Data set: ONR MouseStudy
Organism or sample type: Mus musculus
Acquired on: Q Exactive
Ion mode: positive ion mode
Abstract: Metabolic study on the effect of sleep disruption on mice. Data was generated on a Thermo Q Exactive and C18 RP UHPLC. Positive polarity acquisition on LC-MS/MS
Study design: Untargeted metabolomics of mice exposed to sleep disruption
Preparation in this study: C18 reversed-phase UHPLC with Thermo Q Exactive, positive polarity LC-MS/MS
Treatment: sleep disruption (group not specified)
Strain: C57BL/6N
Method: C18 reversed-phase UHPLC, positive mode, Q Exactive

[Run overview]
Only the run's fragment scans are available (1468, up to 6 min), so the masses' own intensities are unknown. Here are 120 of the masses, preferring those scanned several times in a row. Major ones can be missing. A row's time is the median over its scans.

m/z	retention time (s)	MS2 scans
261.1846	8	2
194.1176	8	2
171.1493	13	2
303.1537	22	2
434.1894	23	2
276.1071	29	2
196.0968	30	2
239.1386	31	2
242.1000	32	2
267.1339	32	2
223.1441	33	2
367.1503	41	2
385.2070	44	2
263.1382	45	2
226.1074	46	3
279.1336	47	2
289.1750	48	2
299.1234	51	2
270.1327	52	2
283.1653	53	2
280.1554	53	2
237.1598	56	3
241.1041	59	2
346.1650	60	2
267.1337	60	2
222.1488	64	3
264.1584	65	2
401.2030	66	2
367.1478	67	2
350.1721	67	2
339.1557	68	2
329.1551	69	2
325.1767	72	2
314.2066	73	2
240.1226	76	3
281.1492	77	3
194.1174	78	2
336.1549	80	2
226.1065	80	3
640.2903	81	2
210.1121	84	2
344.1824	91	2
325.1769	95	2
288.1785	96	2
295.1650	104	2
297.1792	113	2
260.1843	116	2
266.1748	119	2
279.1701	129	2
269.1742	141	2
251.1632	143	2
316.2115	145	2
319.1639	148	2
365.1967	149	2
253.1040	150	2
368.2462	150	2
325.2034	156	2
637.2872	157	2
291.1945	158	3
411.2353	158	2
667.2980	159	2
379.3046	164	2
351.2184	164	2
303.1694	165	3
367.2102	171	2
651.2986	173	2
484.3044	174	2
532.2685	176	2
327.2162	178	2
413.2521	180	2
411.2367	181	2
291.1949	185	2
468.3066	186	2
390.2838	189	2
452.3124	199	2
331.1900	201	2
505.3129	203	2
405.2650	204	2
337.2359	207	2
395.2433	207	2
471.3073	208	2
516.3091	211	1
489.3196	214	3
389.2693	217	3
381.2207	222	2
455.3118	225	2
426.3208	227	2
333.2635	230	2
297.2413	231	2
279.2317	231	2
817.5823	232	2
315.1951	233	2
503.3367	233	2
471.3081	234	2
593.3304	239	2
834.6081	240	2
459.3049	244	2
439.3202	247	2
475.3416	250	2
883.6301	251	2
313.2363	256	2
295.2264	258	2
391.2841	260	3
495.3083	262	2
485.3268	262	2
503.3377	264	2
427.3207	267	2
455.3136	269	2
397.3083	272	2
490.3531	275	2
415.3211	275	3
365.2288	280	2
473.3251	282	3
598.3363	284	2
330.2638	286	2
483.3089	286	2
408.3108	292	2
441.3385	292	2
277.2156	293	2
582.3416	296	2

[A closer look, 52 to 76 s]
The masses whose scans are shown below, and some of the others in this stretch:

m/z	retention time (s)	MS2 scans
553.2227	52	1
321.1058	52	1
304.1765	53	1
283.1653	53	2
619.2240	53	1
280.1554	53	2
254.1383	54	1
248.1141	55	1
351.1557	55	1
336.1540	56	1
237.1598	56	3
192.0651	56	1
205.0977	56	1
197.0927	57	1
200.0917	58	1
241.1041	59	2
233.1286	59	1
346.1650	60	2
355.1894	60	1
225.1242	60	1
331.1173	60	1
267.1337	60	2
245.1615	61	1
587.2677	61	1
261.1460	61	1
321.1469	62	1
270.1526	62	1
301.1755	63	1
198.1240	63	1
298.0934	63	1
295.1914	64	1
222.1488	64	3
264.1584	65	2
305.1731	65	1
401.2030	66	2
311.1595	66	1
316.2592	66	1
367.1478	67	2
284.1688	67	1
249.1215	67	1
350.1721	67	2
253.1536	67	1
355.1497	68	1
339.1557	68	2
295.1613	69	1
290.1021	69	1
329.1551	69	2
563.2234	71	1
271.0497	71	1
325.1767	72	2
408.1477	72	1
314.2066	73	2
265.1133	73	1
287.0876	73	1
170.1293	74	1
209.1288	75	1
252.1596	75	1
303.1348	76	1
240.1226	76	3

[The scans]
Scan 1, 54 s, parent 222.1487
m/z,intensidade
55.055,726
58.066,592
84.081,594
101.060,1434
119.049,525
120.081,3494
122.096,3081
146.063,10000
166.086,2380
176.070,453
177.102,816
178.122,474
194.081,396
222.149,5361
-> Ion formula C13H20NO2+; adduct and structure open. (p = 0.98)

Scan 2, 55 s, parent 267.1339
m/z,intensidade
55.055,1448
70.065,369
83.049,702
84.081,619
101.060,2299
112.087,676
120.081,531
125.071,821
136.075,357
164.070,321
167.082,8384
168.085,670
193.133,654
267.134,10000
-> Likely formula C13H18N2O4 ([M+H]+, ion C13H19N2O4+). A better scan would help confirm this. (p = 0.77)

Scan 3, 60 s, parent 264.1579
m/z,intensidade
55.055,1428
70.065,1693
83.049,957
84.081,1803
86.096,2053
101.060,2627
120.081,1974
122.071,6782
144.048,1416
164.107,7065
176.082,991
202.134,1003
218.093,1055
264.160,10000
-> Ion formula C15H22NO3+; adduct and structure open. (p = 0.93)

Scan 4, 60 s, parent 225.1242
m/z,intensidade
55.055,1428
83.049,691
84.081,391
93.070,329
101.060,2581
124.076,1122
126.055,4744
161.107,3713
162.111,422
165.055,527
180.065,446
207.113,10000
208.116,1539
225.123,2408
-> Likely formula C11H16N2O3 ([M+H]+, ion C11H17N2O3+). (p = 0.91)

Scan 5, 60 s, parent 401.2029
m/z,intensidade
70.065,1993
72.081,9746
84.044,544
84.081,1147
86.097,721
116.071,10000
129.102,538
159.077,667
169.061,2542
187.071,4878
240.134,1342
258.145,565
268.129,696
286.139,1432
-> Likely formula C17H28N4O7 ([M+H]+, ion C17H29N4O7+). (p = 0.94).
Possible structures for C17H28N4O7 [M+H]+ (probability):
CC(C)C(NC(=O)CNC(=O)C(N)CCC(=O)O)C(=O)N1CCCC1C(=O)O (in silico) 16%
other 84%

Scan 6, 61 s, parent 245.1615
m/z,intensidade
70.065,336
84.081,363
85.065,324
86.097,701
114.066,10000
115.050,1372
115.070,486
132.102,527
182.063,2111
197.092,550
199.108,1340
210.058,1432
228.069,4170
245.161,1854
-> Likely formula C10H20N4O3 ([M+H]+, ion C10H21N4O3+). (p = 0.98). Likely class: Carboxylic acids and derivatives.
Possible structures for C10H20N4O3 [M+H]+ (probability):
CCC(C)C(NC(=O)CN(C)C(=N)N)C(=O)O 16%
CC(C)CC(NC(=O)CN(C)C(=N)N)C(=O)O 11%
other 73%

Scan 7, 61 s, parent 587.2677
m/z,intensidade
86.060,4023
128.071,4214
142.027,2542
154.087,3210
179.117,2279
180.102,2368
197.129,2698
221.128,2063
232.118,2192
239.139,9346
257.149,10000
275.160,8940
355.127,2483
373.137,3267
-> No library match. No confident formula. Low-mass fragments fit 154.087 C8H12NO2+, 128.071 C6H10NO2+, 86.060 C4H8NO+.

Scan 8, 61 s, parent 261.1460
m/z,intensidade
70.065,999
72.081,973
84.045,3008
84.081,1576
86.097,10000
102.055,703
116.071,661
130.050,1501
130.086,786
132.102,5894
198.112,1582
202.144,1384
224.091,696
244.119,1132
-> Formula C11H20N2O5, ion [M+H]+. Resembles gamma-Glutamylleucine (OC(=O)C(CC(C)C)N=C(O)CCC(N)C(=O)O) but not peak for peak; possibly an isomer. Compound class: Organic acids and derivatives / Carboxylic acids and derivatives.

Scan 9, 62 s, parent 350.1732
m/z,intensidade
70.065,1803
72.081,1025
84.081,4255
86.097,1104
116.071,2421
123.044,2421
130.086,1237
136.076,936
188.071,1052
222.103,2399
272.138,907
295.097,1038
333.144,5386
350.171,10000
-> Likely formula C17H23N3O5 ([M+H]+, ion C17H24N3O5+). (p = 0.70)

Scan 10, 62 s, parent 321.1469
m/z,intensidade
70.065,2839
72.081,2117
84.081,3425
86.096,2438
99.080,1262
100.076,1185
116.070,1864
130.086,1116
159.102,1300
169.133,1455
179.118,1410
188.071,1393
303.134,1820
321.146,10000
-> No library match. Ranked ion formulas (unconfirmed): C13H25N2O5S+ 0.19. Low-mass fragments fit 116.070 C5H10NO2+, 86.096 C5H12N+, 84.081 C5H10N+, 72.081 C4H10N+, 70.065 C4H8N+. Possible markers: 86.096 (leucine or isoleucine immonium), 84.081 (lysine or pipecolate immonium), 70.065 (proline immonium).

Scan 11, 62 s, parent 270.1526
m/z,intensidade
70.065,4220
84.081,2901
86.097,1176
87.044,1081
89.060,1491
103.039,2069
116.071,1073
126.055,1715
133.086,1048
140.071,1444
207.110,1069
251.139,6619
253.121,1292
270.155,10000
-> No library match. No confident formula. Low-mass fragments fit 140.071 C7H10NO2+, 126.055 C6H8NO2+, 89.060 C4H9O2+, 84.081 C5H10N+, 70.065 C4H8N+. Possible markers: 89.060 (polyethylene glycol unit), 84.081 (lysine or pipecolate immonium), 70.065 (proline immonium).

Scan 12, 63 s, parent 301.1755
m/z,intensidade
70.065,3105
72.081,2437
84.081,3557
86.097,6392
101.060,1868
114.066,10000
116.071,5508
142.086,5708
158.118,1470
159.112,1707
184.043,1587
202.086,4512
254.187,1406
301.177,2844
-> Likely formula C14H24N2O5 ([M+H]+, ion C14H25N2O5+). (p = 0.92)

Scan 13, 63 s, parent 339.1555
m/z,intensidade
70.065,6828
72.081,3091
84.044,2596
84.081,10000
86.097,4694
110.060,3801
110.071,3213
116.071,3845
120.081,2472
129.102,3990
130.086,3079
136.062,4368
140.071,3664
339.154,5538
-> Tentative composition C16H23N2O6+. A better scan would help confirm this. (p = 0.73)

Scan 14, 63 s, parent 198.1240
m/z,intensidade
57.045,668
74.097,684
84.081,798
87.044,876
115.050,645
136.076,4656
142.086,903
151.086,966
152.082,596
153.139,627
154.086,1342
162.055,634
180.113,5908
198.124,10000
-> Likely formula C9H15N3O2 ([M+H]+, ion C9H16N3O2+). (p = 0.80)

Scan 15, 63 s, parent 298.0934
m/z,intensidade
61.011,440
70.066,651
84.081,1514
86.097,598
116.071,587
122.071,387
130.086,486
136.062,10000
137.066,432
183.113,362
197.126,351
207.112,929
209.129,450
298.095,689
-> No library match. No confident formula. Low-mass fragments fit 116.071 C5H10NO2+, 86.097 C5H12N+, 84.081 C5H10N+, 70.066 C4H8N+. Possible markers: 84.081 (lysine or pipecolate immonium).

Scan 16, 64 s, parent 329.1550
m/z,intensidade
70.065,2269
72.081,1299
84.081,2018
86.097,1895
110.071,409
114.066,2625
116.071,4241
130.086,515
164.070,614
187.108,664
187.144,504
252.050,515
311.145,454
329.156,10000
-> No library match. Ranked ion formulas (unconfirmed): C12H21N6O5+ 0.09. Neutral losses: H2O to 311.145. Low-mass fragments fit 116.071 C5H10NO2+, 86.097 C5H12N+, 84.081 C5H10N+, 72.081 C4H10N+, 70.065 C4H8N+. Possible markers: 86.097 (leucine or isoleucine immonium), 84.081 (lysine or pipecolate immonium), 70.065 (proline immonium).

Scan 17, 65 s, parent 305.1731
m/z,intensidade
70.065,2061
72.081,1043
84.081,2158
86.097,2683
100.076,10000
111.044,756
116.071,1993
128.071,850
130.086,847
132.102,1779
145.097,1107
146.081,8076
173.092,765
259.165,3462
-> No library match. No confident formula. Low-mass fragments fit 116.071 C5H10NO2+, 100.076 C5H10NO+, 86.097 C5H12N+, 84.081 C5H10N+, 70.065 C4H8N+. Possible markers: 86.097 (leucine or isoleucine immonium), 84.081 (lysine or pipecolate immonium), 70.065 (proline immonium).

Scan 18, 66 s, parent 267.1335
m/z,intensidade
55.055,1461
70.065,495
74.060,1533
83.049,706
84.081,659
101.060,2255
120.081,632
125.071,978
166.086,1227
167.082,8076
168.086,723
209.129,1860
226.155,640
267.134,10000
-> Tentatively H-Thr-Phe-OH, CC(O)C(N)C(=O)NC(Cc1ccccc1)C(=O)O or a related isomer (C13H18N2O4, [M+H]+). (p = 0.63) Likely class: Carboxylic acids and derivatives.

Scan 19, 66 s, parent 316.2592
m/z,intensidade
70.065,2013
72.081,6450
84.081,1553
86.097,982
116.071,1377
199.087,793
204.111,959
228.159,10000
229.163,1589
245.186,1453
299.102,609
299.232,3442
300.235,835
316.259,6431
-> Likely formula C16H33N3O3 ([M+H]+, ion C16H34N3O3+). (p = 0.76).
Possible structures for C16H33N3O3 [M+H]+ (probability):
NCCCCNCCCNC(=O)CCCCCCCC(=O)O (in silico) 12%
other 88%

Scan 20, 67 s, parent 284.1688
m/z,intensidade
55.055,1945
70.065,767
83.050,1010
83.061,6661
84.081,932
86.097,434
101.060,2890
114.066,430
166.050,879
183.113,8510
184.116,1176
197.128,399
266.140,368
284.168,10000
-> Tentative composition C14H23N2O4+. The selected precursor is its M+1 isotope peak. (p = 0.56)

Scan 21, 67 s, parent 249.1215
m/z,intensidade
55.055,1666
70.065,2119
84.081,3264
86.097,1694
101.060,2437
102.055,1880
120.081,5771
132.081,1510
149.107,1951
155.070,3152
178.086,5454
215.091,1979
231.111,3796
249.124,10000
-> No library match. No confident formula. Neutral losses: H2O to 231.111. Low-mass fragments fit 155.070 C8H11O3+, 149.107 C9H13N2+, 120.081 C8H10N+, 84.081 C5H10N+, 70.065 C4H8N+. Possible markers: 120.081 (phenylalanine immonium), 84.081 (lysine or pipecolate immonium), 70.065 (proline immonium).

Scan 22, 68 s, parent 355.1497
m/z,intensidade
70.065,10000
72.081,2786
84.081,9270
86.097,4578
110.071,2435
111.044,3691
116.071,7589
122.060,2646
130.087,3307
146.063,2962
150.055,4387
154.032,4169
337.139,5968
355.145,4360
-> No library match. Ranked ion formulas (unconfirmed): C16H23N2O7+ 0.86. If right, neutral C16H22N2O7, [M+H]+. Neutral losses: H2O to 337.139. Low-mass fragments fit 116.071 C5H10NO2+, 111.044 C6H7O2+, 86.097 C5H12N+, 84.081 C5H10N+, 70.065 C4H8N+. Possible markers: 86.097 (leucine or isoleucine immonium), 84.081 (lysine or pipecolate immonium), 70.065 (proline immonium).

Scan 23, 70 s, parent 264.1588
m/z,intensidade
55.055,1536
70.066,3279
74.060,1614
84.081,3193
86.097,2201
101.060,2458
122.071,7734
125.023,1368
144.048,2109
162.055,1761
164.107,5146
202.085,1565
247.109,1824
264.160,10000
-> Ion formula C15H22NO3+; adduct and structure open. (p = 0.93)

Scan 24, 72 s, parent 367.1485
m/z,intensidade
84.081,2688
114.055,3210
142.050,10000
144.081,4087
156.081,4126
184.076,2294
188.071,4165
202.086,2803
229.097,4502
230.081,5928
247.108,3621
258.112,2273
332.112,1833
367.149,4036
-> Likely formula C17H22N2O7 ([M+H]+, ion C17H23N2O7+). (p = 0.70)

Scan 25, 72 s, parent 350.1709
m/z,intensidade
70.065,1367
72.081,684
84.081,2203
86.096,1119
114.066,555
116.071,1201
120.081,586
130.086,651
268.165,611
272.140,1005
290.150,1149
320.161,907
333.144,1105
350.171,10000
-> Likely formula C17H23N3O5 ([M+H]+, ion C17H24N3O5+). (p = 0.88)

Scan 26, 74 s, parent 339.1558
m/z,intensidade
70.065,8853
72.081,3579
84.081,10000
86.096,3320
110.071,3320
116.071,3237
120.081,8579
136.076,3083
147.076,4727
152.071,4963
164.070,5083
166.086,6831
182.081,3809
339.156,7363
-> Tentative composition C16H23N2O6+. (p = 0.63)

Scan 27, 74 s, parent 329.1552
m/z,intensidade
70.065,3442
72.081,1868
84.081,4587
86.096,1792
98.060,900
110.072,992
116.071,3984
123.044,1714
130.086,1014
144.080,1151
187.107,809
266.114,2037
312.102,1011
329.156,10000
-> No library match. Ranked ion formulas (unconfirmed): C11H25N2O9+ 0.12. Low-mass fragments fit 116.071 C5H10NO2+, 86.096 C5H12N+, 84.081 C5H10N+, 72.081 C4H10N+, 70.065 C4H8N+. Possible markers: 86.096 (leucine or isoleucine immonium), 84.081 (lysine or pipecolate immonium), 70.065 (proline immonium).

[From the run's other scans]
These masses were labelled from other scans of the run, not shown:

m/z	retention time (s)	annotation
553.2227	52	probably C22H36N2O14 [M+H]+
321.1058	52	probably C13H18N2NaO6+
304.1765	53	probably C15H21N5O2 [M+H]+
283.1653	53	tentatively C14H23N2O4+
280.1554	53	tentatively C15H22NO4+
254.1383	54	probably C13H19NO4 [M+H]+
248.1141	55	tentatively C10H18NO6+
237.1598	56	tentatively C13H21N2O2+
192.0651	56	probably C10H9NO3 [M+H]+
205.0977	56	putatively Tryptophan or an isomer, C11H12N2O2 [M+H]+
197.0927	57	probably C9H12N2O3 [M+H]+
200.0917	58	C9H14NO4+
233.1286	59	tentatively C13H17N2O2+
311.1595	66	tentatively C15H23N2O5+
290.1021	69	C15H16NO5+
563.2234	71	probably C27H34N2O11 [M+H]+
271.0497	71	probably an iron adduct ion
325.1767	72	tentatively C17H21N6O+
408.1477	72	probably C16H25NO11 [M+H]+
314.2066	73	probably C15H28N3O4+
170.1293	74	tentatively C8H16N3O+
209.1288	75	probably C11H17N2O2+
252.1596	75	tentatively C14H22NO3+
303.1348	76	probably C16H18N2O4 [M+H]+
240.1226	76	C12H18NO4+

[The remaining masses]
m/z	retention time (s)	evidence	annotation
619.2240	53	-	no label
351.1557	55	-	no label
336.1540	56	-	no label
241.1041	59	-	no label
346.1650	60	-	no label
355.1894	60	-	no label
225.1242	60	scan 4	probably C11H16N2O3 [M+H]+
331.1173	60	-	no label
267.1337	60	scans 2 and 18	tentatively H-Thr-Phe-OH or an isomer, C13H18N2O4 [M+H]+
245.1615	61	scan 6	probably C10H20N4O3 [M+H]+
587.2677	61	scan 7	no label
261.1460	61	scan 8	tentatively gamma-Glutamylleucine or an isomer, C11H20N2O5 [M+H]+
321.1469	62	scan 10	no label
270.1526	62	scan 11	no label
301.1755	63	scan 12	probably C14H24N2O5 [M+H]+
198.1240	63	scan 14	probably C9H15N3O2 [M+H]+
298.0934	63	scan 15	no label
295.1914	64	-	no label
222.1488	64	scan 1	C13H20NO2+
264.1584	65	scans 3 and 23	C15H22NO3+
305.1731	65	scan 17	no label
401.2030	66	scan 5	probably C17H28N4O7 [M+H]+
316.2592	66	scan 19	probably C16H33N3O3 [M+H]+
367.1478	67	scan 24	probably C17H22N2O7 [M+H]+
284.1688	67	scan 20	perhaps an isotope peak of C14H23N2O4+
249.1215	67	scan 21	no label
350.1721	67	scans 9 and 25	probably C17H23N3O5 [M+H]+
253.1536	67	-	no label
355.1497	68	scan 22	no label
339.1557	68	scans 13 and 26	tentatively C16H23N2O6+
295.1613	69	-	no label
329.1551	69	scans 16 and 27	no label
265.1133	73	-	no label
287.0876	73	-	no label